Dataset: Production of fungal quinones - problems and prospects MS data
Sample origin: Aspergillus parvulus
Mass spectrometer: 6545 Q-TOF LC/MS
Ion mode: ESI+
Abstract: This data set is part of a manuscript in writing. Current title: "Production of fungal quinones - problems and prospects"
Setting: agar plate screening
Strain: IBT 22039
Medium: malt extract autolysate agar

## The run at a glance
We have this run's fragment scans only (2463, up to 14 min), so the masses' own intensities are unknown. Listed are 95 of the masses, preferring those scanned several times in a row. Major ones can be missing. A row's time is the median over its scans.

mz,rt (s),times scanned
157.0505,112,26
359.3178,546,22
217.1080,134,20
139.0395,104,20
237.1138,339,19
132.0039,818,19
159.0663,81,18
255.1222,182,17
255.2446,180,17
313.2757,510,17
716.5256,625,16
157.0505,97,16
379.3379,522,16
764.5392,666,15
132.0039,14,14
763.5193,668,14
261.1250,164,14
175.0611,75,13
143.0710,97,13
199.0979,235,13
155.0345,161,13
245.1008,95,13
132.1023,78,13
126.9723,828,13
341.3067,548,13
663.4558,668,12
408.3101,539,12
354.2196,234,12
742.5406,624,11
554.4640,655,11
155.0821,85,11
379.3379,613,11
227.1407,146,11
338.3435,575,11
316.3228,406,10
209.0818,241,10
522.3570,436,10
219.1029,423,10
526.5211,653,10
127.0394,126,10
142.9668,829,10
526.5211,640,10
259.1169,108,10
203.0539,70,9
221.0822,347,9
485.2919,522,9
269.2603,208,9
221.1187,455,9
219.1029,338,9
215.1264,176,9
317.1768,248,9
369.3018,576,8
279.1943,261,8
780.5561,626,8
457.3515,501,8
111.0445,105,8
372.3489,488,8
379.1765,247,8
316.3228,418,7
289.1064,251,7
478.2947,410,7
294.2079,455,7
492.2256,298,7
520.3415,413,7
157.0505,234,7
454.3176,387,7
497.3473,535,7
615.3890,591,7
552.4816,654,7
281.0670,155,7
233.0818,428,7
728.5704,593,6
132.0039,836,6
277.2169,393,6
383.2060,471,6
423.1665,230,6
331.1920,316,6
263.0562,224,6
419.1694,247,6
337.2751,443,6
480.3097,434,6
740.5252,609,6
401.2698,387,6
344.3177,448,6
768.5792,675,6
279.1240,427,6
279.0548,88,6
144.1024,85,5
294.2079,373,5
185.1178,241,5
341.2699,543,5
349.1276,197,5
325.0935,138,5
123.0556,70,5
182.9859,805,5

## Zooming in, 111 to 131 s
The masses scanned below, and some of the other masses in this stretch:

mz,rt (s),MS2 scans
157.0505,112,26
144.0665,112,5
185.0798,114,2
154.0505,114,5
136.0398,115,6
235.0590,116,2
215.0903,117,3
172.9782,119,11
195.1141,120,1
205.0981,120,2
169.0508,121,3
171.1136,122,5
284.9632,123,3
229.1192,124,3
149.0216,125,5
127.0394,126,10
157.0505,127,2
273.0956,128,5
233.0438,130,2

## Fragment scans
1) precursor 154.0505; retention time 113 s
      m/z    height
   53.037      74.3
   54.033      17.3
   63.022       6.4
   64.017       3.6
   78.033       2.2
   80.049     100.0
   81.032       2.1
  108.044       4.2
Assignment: Likely formula C7H7NO3 ([M+H]+, ion C7H8NO3+). Estimated probability 0.90.
Peak formulas, by exact mass:
- 53.037 C4H5+
- 54.033 C3H4N+
- 63.022 C5H3+ (C2H5NO3 lost)
- 80.049 C5H6N+ (C2H2O3 lost)
- 108.044 C6H6NO+ (CH2O2 lost)

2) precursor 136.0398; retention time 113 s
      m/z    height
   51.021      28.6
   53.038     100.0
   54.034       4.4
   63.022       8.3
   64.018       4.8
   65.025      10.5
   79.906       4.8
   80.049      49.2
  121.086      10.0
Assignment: Ion formula C7H6NO2+; adduct and structure open. Estimated probability 0.98.
Peak formulas, by exact mass:
- 53.038 C4H5+ (C3HNO2 lost)
- 54.034 C3H4N+ (C4H2O2 lost)
- 63.022 C5H3+ (C2H3NO2 lost)
- 64.018 C4H2N+ (C3H4O2 lost)
- 65.025 C4H3N+•
- 80.049 C5H6N+ (C2O2 lost)

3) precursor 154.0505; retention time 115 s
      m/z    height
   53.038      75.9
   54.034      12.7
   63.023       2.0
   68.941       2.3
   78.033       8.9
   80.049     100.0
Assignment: Likely formula C7H7NO3 ([M+H]+, ion C7H8NO3+). Estimated probability 0.90.
Peak formulas, by exact mass:
- 53.038 C4H5+
- 54.034 C3H4N+
- 78.033 C5H4N+ (C2H4O3 lost)
- 80.049 C5H6N+ (C2H2O3 lost)

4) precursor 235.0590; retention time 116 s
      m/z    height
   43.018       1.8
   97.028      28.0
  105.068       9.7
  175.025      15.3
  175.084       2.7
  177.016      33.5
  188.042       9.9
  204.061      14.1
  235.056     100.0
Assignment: Ion formula probably C10H12NaO5+. Estimated probability 0.68.
Candidates for C10H12O5 [M+Na]+, with the chance of each:
- 2,2-dimethyl-5-(oxolan-2-ylidene)-1,3-dioxane-4,6-dione, CC1(C)OC(=O)C(=C2CCCO2)C(=O)O1, p=13%
- none of these, p=87%
Peak formulas, by exact mass:
- 43.018 C2H3O+
- 97.028 C5H5O2+
- 105.068 C8H9+
- 177.016 C7H6NaO4+ (C3H6O lost)
- 188.042 C9H9NaO3+•
- 235.056 C10H12NaO5+ precursor

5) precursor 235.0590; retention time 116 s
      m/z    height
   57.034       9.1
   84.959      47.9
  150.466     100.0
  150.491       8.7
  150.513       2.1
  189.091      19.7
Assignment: Ion formula probably C10H12NaO5+. Another ion of the same compound would help confirm this. Some main peaks are unassigned, so the spectrum may be mixed.

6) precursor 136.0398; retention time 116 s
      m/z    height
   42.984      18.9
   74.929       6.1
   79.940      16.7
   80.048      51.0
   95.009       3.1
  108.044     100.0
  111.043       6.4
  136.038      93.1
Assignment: Ion formula C7H6NO2+; adduct and structure open. Estimated probability 1.00.
Candidates for C7H5NO2 [M+H]+, with the chance of each:
- 1H-pyrano[3,4-b]pyrrol-7-one, O=c1occc2cc[nH]c12, p=12%
- 2H-pyrano[3,4-c]pyrrol-4-one, O=c1occc2c[nH]cc12, p=9%
- pyridine-3,5-dicarbaldehyde, O=Cc1cncc(C=O)c1, p=3%
- 4H-furo[3,2-b]pyrrole-5-carbaldehyde, O=Cc1cc2occc2[nH]1, p=3%
- none of these, p=73%
Peak formulas, by exact mass:
- 80.048 C5H6N+ (C2O2 lost)
- 108.044 C6H6NO+ (CO lost)
- 136.038 C7H6NO2+ precursor

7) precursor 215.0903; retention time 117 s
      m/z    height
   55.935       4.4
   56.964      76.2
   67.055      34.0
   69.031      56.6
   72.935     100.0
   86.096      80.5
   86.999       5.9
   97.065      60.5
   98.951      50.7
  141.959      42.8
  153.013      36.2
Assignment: Losses from the precursor: C6H10O4 to 69.031. By mass alone: 97.065 C6H9O+.

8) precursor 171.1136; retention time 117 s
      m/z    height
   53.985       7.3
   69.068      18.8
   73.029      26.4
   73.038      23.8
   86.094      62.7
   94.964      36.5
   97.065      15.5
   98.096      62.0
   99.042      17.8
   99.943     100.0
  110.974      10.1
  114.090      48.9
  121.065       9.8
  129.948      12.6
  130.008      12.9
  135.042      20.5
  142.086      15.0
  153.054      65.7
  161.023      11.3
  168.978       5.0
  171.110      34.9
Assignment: Ion formula probably C8H15N2O2+. Some main peaks are unassigned, so the spectrum may be mixed.

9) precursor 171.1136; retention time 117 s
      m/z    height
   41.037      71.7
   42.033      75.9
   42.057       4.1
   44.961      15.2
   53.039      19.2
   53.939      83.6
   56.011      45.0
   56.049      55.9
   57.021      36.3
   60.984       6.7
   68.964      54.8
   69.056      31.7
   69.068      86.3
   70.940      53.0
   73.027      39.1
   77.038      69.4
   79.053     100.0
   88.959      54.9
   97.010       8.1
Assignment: Likely formula C8H14N2O2 ([M+H]+, ion C8H15N2O2+).

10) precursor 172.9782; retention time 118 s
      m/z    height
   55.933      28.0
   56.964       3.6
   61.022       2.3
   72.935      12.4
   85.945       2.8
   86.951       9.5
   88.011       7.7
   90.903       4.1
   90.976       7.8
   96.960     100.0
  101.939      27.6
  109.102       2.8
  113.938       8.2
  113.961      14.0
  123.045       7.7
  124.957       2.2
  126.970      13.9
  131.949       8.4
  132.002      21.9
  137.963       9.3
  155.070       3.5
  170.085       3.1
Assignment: Likely inorganic or metal-containing ion. Estimated probability 0.80.

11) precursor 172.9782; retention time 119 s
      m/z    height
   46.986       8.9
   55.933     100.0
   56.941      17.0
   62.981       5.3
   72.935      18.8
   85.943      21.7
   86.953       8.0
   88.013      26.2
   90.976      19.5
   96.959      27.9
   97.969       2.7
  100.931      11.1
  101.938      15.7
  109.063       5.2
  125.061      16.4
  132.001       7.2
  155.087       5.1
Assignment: Likely inorganic or metal-containing ion. Estimated probability 0.80.

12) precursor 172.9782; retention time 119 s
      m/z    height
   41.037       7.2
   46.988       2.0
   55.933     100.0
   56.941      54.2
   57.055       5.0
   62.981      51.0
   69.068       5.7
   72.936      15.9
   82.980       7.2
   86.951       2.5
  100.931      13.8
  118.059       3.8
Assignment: Likely inorganic or metal-containing ion. Estimated probability 0.80.

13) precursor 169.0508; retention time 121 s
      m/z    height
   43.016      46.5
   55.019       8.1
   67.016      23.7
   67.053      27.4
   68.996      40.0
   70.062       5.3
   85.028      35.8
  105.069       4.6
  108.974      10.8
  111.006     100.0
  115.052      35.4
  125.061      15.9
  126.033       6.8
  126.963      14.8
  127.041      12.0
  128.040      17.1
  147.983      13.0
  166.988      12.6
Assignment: Likely formula C8H8O4 ([M+H]+, ion C8H9O4+). Estimated probability 0.88.
Candidates for C8H8O4 [M+H]+, with the chance of each:
- 2-(4-hydroxy-6-oxopyran-2-yl)propanal, CC(C=O)c1cc(O)cc(=O)o1, p=14%
- 4,8-dimethyl-1,5-dioxocine-2,6-dione, CC1=CC(=O)OC(C)=CC(=O)O1, p=11%
- none of these, p=75%
Peak formulas, by exact mass:
- 67.053 C5H7+
- 68.996 C3HO2+
- 85.028 C4H5O2+ (C4H4O2 lost)
- 111.006 C5H3O3+ (C3H6O lost)

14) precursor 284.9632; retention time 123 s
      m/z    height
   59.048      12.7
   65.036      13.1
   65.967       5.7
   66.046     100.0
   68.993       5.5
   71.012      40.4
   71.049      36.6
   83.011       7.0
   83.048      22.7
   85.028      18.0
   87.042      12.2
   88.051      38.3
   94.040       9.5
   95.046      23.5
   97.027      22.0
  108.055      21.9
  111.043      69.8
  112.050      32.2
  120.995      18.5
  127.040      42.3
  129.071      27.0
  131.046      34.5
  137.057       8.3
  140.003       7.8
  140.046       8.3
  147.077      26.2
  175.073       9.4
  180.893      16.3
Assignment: Ion formula probably C6H13Cl3O4P+.

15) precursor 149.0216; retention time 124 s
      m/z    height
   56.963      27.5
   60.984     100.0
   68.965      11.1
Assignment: Ion formula C6H6NaO3+; adduct and structure open. Another ion of the same compound would help confirm this. Some main peaks are unassigned, so the spectrum may be mixed.

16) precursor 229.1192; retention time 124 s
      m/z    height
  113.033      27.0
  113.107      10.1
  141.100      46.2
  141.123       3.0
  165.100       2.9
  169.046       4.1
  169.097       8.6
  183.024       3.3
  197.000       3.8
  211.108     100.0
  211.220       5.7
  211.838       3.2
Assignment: Ion formula C10H17N2O4+; adduct and structure open. A better scan would help confirm this.

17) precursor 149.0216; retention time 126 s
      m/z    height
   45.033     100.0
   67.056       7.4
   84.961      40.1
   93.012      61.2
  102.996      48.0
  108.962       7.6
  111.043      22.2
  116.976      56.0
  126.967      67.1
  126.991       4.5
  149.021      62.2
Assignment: Ion formula C6H6NaO3+; adduct and structure open. Another ion of the same compound would help confirm this. Some main peaks are unassigned, so the spectrum may be mixed.

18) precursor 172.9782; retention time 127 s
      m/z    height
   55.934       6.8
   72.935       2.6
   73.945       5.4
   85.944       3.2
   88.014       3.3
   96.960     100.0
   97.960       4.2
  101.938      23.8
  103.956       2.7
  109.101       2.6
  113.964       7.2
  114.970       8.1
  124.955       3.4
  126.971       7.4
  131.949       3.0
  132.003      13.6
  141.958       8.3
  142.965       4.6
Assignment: Likely inorganic or metal-containing ion. Estimated probability 0.80.

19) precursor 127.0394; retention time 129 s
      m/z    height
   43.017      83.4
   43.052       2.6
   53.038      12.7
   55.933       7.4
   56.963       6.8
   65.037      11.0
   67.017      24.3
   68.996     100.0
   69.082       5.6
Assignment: Ion formula C6H7O3+; adduct and structure open. Estimated probability 0.97. Likely class: Pyrans. A better scan would help confirm this.
Peak formulas, by exact mass:
- 43.017 C2H3O+ (C4H4O2 lost)
- 53.038 C4H5+ (C2H2O3 lost)
- 67.017 C4H3O+ (C2H4O2 lost)
- 68.996 C3HO2+ (C3H6O lost)

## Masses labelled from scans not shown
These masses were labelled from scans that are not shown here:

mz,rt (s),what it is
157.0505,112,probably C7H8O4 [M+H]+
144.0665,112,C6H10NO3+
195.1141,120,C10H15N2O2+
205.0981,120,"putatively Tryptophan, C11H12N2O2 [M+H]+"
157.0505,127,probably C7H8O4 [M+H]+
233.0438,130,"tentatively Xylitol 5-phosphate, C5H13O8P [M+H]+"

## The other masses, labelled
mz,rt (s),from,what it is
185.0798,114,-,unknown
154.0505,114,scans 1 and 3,probably C7H7NO3 [M+H]+
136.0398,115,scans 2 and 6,C7H6NO2+
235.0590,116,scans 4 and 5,tentatively C10H12NaO5+
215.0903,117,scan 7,unknown
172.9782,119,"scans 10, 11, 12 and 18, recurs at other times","probably an inorganic or metal-containing ion (perhaps background, or a peak's tail)"
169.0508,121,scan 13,probably C8H8O4 [M+H]+
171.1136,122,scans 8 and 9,probably C8H14N2O2 [M+H]+
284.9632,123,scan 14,tentatively C6H13Cl3O4P+
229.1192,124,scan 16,probably C10H17N2O4+
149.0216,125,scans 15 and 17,probably C6H6NaO3+ (the spectrum may be mixed)
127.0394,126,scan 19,probably C6H7O3+
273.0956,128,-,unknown